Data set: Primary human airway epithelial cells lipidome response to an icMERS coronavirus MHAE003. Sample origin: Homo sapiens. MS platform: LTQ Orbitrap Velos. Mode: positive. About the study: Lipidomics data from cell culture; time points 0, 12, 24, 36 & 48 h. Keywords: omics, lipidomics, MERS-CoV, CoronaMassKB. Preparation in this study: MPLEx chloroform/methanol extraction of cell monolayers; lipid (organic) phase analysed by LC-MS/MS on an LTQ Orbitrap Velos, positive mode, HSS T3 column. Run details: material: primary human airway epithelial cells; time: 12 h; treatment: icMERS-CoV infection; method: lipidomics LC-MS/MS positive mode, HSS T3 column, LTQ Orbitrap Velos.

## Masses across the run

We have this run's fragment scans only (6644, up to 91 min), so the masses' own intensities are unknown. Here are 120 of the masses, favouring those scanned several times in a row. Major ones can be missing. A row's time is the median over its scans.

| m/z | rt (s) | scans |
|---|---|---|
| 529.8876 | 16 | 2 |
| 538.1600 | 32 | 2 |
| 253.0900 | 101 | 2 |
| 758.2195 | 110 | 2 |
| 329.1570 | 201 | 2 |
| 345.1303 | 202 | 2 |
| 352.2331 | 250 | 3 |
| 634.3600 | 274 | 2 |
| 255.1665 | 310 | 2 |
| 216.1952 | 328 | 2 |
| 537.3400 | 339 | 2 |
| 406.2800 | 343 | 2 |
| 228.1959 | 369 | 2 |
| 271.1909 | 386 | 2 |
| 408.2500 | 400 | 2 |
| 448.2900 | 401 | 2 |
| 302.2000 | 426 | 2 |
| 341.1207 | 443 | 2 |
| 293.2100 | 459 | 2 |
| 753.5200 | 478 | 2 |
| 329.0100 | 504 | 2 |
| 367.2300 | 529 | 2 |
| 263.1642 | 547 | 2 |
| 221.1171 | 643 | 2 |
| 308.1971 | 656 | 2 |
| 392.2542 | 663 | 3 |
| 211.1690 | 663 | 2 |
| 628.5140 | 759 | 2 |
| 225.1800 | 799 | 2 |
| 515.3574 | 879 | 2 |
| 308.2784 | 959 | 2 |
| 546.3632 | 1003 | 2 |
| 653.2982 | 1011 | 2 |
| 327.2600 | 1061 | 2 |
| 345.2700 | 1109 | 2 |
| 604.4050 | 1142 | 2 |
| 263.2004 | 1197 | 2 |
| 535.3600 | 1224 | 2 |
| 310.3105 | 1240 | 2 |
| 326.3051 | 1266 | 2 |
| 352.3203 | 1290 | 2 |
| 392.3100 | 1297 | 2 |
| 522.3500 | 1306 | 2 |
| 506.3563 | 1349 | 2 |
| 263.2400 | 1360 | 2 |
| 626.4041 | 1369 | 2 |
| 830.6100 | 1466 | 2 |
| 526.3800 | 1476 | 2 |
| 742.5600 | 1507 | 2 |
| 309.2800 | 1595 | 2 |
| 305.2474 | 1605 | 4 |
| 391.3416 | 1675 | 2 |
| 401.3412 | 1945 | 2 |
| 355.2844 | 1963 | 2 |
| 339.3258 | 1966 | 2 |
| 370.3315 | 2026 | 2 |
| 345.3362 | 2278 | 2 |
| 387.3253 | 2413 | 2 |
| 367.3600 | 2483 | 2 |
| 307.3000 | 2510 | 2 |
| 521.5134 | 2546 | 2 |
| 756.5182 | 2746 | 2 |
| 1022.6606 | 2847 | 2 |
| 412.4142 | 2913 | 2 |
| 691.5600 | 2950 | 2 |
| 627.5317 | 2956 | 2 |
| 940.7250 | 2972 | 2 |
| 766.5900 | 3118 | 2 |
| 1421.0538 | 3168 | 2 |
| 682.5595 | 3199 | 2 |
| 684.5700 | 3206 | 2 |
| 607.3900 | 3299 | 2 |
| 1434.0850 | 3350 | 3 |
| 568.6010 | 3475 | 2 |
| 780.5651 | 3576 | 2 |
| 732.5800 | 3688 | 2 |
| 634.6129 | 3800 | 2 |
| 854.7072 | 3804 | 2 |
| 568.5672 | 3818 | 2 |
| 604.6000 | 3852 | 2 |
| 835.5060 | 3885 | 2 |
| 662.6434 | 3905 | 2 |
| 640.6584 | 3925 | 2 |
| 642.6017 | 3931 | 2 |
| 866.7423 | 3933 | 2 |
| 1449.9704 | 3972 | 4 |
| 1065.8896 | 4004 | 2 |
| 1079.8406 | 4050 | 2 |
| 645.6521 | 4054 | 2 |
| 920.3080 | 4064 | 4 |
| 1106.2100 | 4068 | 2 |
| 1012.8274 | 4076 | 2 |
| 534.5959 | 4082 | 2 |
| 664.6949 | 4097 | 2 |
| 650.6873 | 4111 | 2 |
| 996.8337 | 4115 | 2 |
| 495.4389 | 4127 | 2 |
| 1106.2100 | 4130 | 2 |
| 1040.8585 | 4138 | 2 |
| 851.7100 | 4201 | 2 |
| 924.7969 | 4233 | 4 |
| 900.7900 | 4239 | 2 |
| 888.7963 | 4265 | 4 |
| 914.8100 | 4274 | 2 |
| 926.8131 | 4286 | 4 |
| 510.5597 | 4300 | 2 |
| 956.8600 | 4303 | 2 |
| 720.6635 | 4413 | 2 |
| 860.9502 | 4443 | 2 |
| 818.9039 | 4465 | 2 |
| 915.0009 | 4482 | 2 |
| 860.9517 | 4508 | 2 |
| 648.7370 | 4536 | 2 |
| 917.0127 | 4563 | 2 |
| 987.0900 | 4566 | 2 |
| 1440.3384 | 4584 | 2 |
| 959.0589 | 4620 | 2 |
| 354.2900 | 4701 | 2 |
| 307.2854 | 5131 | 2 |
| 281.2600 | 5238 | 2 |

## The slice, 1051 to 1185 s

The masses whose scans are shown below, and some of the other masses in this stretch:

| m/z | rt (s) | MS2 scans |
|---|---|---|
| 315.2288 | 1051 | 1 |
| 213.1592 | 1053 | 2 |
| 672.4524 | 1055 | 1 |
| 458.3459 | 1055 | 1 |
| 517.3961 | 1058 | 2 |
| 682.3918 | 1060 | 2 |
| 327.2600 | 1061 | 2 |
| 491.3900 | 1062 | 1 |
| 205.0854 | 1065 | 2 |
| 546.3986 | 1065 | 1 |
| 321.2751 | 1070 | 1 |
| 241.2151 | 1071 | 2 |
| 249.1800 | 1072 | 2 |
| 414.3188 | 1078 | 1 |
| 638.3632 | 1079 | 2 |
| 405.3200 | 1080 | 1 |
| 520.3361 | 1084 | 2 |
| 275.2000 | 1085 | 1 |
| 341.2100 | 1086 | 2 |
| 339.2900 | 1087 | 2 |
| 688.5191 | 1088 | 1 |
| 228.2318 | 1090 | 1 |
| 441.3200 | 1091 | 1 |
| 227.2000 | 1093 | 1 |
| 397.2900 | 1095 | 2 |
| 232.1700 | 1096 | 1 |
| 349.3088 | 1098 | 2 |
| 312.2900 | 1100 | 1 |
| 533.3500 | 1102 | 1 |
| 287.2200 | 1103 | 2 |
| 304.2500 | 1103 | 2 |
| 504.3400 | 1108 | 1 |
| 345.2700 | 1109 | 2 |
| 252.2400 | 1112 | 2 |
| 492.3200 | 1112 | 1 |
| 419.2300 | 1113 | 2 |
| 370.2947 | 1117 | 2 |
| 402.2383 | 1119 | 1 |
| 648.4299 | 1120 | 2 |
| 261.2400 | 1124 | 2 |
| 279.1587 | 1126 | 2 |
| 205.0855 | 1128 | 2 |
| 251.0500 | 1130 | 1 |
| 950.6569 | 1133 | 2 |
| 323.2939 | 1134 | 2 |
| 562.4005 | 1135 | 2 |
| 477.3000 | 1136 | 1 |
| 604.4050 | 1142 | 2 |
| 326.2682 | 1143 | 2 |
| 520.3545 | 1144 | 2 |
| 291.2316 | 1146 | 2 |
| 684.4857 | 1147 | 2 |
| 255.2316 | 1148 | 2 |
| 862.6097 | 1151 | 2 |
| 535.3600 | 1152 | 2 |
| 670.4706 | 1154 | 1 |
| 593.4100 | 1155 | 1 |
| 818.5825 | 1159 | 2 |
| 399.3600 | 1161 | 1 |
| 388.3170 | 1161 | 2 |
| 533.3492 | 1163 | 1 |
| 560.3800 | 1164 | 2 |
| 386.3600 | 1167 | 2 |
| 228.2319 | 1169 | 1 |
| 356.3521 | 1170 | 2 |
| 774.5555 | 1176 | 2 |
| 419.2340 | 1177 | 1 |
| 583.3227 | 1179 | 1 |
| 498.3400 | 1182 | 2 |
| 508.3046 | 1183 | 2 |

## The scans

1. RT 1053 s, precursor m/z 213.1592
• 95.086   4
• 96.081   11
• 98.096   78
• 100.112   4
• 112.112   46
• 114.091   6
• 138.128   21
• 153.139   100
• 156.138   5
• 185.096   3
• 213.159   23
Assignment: C11H21N2O2+; most likely C11H20N2O2 as [M+H]+. No structure assigned. (p = 0.90).
Fragment ions:
- 95.086 C7H11+ (loss of C4H10N2O2)
- 96.081 C6H10N+ (loss of C5H11NO2)
- 98.096 C6H12N+ (loss of C5H9NO2)
- 112.112 C7H14N+ (loss of C4H7NO2)
- 114.091 C6H12NO+ (loss of C5H9NO)
- 138.128 C9H16N+ (loss of C2H5NO2)
- 153.139 C9H17N2+ (loss of C2H4O2)
- 156.138 C9H18NO+ (loss of C2H3NO)
- 213.159 precursor

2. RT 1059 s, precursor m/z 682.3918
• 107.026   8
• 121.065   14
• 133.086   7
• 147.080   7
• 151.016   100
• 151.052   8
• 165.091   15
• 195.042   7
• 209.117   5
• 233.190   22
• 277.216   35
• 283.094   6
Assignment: Ranked ion formulas (unconfirmed): C32H61NO12P+ 0.15.

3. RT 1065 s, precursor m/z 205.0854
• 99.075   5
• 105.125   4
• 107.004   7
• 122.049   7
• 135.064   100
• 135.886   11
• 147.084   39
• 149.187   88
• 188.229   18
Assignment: Composition C12H13O3+; not identified further. A better scan would help confirm this. Much of the strong signal is not assigned to this ion.

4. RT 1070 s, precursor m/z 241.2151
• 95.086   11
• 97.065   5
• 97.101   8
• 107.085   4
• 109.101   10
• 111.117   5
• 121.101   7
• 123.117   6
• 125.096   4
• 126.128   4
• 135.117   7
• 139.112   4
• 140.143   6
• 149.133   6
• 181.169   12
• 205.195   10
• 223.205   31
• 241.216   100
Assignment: C15H29O2+; most likely C15H28O2 as [M+H]+. No structure assigned. (p = 0.87).
Fragment ions:
- 95.086 C7H11+ (loss of C8H18O2)
- 97.065 C6H9O+ (loss of C9H20O)
- 97.101 C7H13+ (loss of C8H16O2)
- 107.085 C8H11+
- 109.101 C8H13+ (loss of C7H16O2)
- 111.117 C8H15+ (loss of C7H14O2)
- 121.101 C9H13+
- 123.117 C9H15+ (loss of C6H14O2)
- 125.096 C8H13O+ (loss of C7H16O)
- 139.112 C9H15O+ (loss of C6H14O)
- 205.195 C15H25+ (loss of 2 H2O)
- 223.205 C15H27O+ (loss of H2O)
- 241.216 precursor

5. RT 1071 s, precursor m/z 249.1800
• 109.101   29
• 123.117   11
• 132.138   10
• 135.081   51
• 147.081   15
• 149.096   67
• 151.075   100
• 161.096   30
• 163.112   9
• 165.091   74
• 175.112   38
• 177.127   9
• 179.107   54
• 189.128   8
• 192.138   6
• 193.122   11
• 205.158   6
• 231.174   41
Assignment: Low-mass fragments fit 132.138 C7H18NO+.

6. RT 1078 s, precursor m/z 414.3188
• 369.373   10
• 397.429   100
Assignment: Tentative composition C23H44NO5+. A better scan would help confirm this. Much of the strong signal is not assigned to this ion.

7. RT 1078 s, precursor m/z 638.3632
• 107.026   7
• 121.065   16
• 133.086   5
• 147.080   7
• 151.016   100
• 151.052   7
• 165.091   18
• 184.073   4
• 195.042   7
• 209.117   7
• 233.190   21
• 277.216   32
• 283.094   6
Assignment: Ranked ion formulas (unconfirmed): C30H57NO11P+ 0.19.

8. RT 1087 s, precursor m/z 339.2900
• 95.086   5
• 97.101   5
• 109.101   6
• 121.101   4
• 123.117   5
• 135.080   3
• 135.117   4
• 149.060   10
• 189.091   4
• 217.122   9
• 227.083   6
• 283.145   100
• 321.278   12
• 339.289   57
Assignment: Tentative composition C21H39O3+. Much of the strong signal is not assigned to this ion.

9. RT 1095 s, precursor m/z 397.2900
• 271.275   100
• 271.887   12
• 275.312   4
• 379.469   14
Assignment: Ranked ion formulas (unconfirmed): C18H41N2O7+ 0.09.

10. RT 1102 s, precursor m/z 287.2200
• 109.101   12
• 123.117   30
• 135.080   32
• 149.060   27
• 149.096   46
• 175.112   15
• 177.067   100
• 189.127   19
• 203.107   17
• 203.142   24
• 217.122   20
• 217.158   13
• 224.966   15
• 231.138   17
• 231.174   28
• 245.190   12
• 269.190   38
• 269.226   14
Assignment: Low-mass fragments fit 123.117 C9H15+, 109.101 C8H13+.

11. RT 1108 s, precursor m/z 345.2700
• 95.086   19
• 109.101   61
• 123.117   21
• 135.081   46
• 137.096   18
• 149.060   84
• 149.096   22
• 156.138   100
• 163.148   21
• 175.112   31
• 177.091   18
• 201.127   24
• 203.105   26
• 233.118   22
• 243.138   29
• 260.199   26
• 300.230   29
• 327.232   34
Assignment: Low-mass fragments fit 123.117 C9H15+, 109.101 C8H13+, 95.086 C7H11+.

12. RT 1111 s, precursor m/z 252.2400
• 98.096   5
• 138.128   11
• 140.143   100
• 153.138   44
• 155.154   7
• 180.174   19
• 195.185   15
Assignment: C15H30N3+; most likely C15H29N3 as [M+H]+. No structure assigned. (p = 0.76).
Fragment ions:
- 98.096 C6H12N+ (loss of C9H18N2)
- 138.128 C9H16N+ (loss of C6H14N2)
- 140.143 C9H18N+ (loss of C6H12N2)
- 153.138 C9H17N2+ (loss of C6H13N)
- 155.154 C9H19N2+ (loss of C6H11N)
- 180.174 C12H22N+ (loss of C3H8N2)
- 195.185 C12H23N2+ (loss of C3H7N)

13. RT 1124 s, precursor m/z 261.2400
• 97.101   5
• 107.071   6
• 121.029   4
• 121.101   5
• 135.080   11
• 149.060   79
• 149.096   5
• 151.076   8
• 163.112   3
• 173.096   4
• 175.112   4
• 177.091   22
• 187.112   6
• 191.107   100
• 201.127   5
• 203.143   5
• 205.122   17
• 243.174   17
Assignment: Not annotated.

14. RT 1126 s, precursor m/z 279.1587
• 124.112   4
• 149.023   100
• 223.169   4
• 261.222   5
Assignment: Tentatively Dibutyl phthalate, CCCCOC(=O)c1ccccc1C(=O)OCCCC or a related isomer (C16H22O4, [M+H]+). (p = 0.51). Class: Benzene and substituted derivatives.
Fragment ions:
- 149.023 C8H5O3+ (loss of C8H18O)
- 223.169 C14H23O2+ (loss of C2O2)

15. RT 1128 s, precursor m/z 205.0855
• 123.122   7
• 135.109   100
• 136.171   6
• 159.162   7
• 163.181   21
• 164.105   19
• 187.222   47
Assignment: Composition C12H13O3+; not identified further. A better scan would help confirm this. Much of the strong signal is not assigned to this ion.

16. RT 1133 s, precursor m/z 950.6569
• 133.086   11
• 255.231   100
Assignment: [M+NH4]+ of C46H92O18; probably CCCCCCCCCCCCCC(=O)OCCOCCOCCOCCOCCOCCOCCOCCOCCOCCOCCOCCOCCOCCOCCOCCO or a near isomer. (p = 0.72). Class: Fatty Acyls.
Fragment ions:
- 133.086 C6H13O3+
- 255.231 C16H31O2+

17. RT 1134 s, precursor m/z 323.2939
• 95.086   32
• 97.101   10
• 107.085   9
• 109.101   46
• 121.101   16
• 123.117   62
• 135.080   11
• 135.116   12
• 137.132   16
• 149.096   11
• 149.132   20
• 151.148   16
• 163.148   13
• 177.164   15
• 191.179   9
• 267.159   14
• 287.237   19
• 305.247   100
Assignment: Composition C21H39O2+; not identified further. (p = 0.99).
Fragment ions:
- 95.086 C7H11+
- 97.101 C7H13+
- 107.085 C8H11+
- 109.101 C8H13+
- 121.101 C9H13+
- 123.117 C9H15+
- 135.080 C9H11O+
- 135.116 C10H15+ (loss of C11H24O2)
- 137.132 C10H17+ (loss of C11H22O2)
- 149.096 C10H13O+
- 149.132 C11H17+ (loss of C10H22O2)
- 151.148 C11H19+ (loss of C10H20O2)
- 163.148 C12H19+ (loss of C9H20O2)
- 177.164 C13H21+ (loss of C8H18O2)
- 191.179 C14H23+ (loss of C7H16O2)

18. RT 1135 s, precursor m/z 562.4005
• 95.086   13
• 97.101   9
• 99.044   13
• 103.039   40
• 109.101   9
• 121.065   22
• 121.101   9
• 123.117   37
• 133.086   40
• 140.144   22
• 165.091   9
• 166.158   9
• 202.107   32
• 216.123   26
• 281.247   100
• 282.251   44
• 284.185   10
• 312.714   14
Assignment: Low-mass fragments fit 140.144 C9H18N+, 123.117 C9H15+, 121.101 C9H13+, 109.101 C8H13+, 103.039 C4H7O3+, 97.101 C7H13+, 95.086 C7H11+.

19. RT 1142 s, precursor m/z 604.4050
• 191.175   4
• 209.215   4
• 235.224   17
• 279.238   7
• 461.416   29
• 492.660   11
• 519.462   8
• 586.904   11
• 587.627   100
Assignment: Tentative composition C31H58NO10+. A better scan would help confirm this. Much of the strong signal is not assigned to this ion.

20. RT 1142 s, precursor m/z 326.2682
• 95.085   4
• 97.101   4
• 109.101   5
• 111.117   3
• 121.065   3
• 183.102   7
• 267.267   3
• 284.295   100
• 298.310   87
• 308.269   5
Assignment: Tentative composition C19H36NO3+. A better scan would help confirm this.

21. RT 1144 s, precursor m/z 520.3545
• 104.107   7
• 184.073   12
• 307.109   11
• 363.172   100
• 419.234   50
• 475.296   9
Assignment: Tentatively bis(2,4-ditert-butylphenyl) ethyl phosphate, CCOP(=O)(Oc1ccc(C(C)(C)C)cc1C(C)(C)C)Oc1ccc(C(C)(C)C)cc1C(C)(C)C (C30H47O4P, [M+NH4]+). (p = 0.63).
Fragment ions:
- 184.073 C5H15NO4P+
- 307.109 C16H20O4P+
- 363.172 C20H28O4P+ (loss of C10H23N)
- 419.234 C24H36O4P+ (loss of C6H15N)
- 475.296 C28H44O4P+ (loss of C2H7N)
Candidates for C30H47O4P [M+NH4]+, with the chance of each:
- bis(2,4-ditert-butylphenyl) ethyl phosphate, CCOP(=O)(Oc1ccc(C(C)(C)C)cc1C(C)(C)C)Oc1ccc(C(C)(C)C)cc1C(C)(C)C 0.63
- something else 0.37

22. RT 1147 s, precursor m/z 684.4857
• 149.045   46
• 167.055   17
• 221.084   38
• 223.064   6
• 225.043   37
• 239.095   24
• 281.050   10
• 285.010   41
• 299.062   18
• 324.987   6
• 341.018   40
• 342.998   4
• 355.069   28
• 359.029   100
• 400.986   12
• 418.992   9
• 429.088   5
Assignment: Likely siloxane background ion. (p = 0.95)

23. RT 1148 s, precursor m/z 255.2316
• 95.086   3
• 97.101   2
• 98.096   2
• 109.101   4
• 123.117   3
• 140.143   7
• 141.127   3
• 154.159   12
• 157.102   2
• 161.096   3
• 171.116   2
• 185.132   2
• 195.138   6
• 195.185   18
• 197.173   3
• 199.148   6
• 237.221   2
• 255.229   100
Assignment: Mass differences fit H2O to 237.221. Low-mass fragments fit 123.117 C9H15+, 109.101 C8H13+, 97.101 C7H13+, 95.086 C7H11+.

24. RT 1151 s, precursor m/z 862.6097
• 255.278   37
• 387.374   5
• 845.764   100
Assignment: Tentative composition C42H88NO16+. A better scan would help confirm this. Much of the strong signal is not assigned to this ion.

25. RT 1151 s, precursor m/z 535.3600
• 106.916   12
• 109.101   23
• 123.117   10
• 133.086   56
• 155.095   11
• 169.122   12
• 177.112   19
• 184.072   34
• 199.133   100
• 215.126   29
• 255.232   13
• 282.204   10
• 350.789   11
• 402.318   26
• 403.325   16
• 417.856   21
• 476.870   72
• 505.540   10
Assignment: Low-mass fragments fit 133.086 C6H13O3+, 123.117 C9H15+, 109.101 C8H13+. Often a marker: 133.086 (polyethylene glycol unit); isomers are possible.

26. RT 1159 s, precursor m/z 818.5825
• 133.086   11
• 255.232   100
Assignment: [M+NH4]+ of C40H80O15; probably CCCCCCCCCCCCCC(=O)OCCOCCOCCOCCOCCOCCOCCOCCOCCOCCOCCOCCOCCO or a near isomer. (p = 0.77). Class: Fatty Acyls.
Fragment ions:
- 133.086 C6H13O3+
- 255.232 C16H31O2+

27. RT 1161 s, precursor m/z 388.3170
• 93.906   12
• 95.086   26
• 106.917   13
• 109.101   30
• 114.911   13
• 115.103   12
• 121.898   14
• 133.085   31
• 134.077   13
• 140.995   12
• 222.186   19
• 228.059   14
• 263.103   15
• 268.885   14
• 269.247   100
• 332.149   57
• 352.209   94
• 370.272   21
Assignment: Low-mass fragments fit 109.101 C8H13+, 95.086 C7H11+.

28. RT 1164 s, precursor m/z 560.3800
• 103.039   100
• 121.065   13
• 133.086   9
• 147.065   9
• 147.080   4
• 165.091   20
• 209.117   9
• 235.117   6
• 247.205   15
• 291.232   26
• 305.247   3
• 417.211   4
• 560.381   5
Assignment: Tentatively CCCCCCCCCc1ccc(OCCOCCOCCOCCOCCOCCOCC(=O)O)cc1 or a related isomer (C29H50O9, [M+NH4]+). (p = 0.50).
Fragment ions:
- 103.039 C4H7O3+
- 121.065 C8H9O+
- 133.086 C6H13O3+
- 147.065 C6H11O4+
- 165.091 C10H13O2+
- 209.117 C12H17O3+
- 235.117 C10H19O6+
- 247.205 C17H27O+
- 291.232 C19H31O2+
- 560.381 precursor
Candidates for C29H50O9 [M+NH4]+, with the chance of each:
- CCCCCCCCCc1ccc(OCCOCCOCCOCCOCCOCCOCC(=O)O)cc1 0.20
- CCC(C)CCC(CC)c1ccc(OCCOCCOCCOCCOCCOCCOCC(=O)O)cc1 0.06
- something else 0.74

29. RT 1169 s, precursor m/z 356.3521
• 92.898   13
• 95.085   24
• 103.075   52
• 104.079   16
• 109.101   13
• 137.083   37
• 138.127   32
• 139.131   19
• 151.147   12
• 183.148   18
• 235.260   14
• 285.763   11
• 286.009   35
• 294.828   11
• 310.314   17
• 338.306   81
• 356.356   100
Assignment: Tentative composition C22H46NO2+. A better scan would help confirm this.

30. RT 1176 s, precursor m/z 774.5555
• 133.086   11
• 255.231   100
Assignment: Tentatively CCCCCCCCCCCCCC(=O)OCCOCCOCCOCCOCCOCCOCCOCCOCCOCCOCCOCCO or a related isomer (C38H76O14, [M+NH4]+). (p = 0.51).
Fragment ions:
- 133.086 C6H13O3+
- 255.231 C16H31O2+

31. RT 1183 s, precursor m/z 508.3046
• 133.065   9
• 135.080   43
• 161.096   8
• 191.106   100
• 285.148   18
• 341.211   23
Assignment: Tentatively CC(C)(C)c1ccc(OCC(O)COc2ccc(C(C)(C)c3ccc(OCC4CO4)cc3)cc2)cc1 (C31H38O5, [M+NH4]+). (p = 0.53). Class: Benzene and substituted derivatives.
Fragment ions:
- 133.065 C9H9O+
- 135.080 C9H11O+
- 161.096 C11H13O+
- 191.106 C12H15O2+
- 285.148 C18H21O3+
- 341.211 C22H29O3+ (loss of C9H13NO2)
Candidates for C31H38O5 [M+NH4]+, with the chance of each:
- CC(C)(C)c1ccc(OCC(O)COc2ccc(C(C)(C)c3ccc(OCC4CO4)cc3)cc2)cc1 0.53
- CCC(C)c1ccc(OCC(O)COc2ccc(C(C)(C)c3ccc(OCC4CO4)cc3)cc2)cc1 (in silico) 0.03
- something else 0.44

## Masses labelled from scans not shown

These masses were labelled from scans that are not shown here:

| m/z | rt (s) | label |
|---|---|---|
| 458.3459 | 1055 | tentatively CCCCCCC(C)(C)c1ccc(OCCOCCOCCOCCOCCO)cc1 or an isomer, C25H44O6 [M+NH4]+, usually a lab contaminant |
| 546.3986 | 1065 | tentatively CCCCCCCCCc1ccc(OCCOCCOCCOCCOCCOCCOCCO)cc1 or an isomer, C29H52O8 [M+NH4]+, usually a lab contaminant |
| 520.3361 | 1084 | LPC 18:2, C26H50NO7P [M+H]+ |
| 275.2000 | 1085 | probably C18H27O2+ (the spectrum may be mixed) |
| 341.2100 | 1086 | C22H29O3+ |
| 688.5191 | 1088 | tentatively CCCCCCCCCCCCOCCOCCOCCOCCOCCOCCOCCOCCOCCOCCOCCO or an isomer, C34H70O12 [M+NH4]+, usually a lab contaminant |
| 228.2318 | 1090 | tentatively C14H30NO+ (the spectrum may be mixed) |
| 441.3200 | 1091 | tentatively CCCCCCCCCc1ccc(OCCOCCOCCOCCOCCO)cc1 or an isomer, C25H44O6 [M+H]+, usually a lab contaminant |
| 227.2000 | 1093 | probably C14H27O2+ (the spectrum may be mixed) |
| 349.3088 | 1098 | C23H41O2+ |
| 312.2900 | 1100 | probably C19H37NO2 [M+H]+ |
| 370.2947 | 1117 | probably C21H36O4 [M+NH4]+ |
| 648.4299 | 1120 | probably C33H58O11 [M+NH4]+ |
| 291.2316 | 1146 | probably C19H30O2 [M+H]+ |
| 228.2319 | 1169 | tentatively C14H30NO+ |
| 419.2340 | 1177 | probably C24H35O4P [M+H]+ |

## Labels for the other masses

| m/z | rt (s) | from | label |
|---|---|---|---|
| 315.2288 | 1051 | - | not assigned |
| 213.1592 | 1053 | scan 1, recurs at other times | probably C11H20N2O2 [M+H]+ (perhaps background, or a peak's tail) |
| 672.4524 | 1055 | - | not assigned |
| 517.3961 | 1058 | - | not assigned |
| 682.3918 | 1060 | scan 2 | not assigned |
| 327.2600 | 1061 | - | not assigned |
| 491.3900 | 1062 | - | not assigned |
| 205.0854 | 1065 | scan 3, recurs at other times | probably C12H13O3+ (the spectrum may be mixed) (perhaps background, or a peak's tail) |
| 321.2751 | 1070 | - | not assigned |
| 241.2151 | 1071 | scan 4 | probably C15H28O2 [M+H]+ |
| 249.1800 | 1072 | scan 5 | not assigned |
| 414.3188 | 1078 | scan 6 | tentatively C23H44NO5+ (the spectrum may be mixed) |
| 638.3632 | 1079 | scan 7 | not assigned |
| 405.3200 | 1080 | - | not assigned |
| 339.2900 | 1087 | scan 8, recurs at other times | tentatively C21H39O3+ (the spectrum may be mixed) (perhaps background, or a peak's tail) |
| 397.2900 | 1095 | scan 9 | not assigned |
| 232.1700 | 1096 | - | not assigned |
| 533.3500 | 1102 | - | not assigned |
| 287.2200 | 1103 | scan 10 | not assigned |
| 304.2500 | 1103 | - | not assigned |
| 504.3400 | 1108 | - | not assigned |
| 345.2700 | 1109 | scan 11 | not assigned |
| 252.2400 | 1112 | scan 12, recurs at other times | probably C15H29N3 [M+H]+ (perhaps background, or a peak's tail) |
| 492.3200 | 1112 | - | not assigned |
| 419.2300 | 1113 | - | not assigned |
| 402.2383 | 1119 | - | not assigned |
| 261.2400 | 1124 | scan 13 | not assigned |
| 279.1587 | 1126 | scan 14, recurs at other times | tentatively Dibutyl phthalate or an isomer, C16H22O4 [M+H]+, usually a lab contaminant (perhaps background, or a peak's tail) |
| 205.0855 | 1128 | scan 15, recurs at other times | probably C12H13O3+ (the spectrum may be mixed) (perhaps background, or a peak's tail) |
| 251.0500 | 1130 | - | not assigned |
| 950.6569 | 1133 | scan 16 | likely CCCCCCCCCCCCCC(=O)OCCOCCOCCOCCOCCOCCOCCOCCOCCOCCOCCOCCOCCOCCOCCOCCO or an isomer, C46H92O18 [M+NH4]+, usually a lab contaminant |
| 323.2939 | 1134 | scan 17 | C21H39O2+ |
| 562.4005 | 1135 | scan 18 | not assigned |
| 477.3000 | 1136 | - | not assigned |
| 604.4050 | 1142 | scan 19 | tentatively C31H58NO10+ (the spectrum may be mixed) |
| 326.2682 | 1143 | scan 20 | tentatively C19H36NO3+ |
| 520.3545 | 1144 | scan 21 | tentatively bis(2,4-ditert-butylphenyl) ethyl phosphate, C30H47O4P [M+NH4]+, usually a lab contaminant |
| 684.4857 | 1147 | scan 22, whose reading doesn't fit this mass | not assigned |
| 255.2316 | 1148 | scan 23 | not assigned |
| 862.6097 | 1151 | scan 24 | tentatively C42H88NO16+ (the spectrum may be mixed) |
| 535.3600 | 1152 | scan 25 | not assigned |
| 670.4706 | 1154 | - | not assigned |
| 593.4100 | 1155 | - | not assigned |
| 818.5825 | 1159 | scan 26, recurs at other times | likely CCCCCCCCCCCCCC(=O)OCCOCCOCCOCCOCCOCCOCCOCCOCCOCCOCCOCCOCCO or an isomer, C40H80O15 [M+NH4]+, usually a lab contaminant (perhaps background, or a peak's tail) |
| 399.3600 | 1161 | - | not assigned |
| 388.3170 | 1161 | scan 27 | not assigned |
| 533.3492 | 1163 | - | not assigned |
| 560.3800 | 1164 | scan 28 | tentatively CCCCCCCCCc1ccc(OCCOCCOCCOCCOCCOCCOCC(=O)O)cc1 or an isomer, C29H50O9 [M+NH4]+, usually a lab contaminant |
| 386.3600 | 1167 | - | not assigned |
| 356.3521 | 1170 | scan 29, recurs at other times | tentatively C22H46NO2+ (perhaps background, or a peak's tail) |
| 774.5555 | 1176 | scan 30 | tentatively CCCCCCCCCCCCCC(=O)OCCOCCOCCOCCOCCOCCOCCOCCOCCOCCOCCOCCO or an isomer, C38H76O14 [M+NH4]+, usually a lab contaminant |
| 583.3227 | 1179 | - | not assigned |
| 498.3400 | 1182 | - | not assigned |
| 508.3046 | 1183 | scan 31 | tentatively CC(C)(C)c1ccc(OCC(O)COc2ccc(C(C)(C)c3ccc(OCC4CO4)cc3)cc2)cc1, C31H38O5 [M+NH4]+ |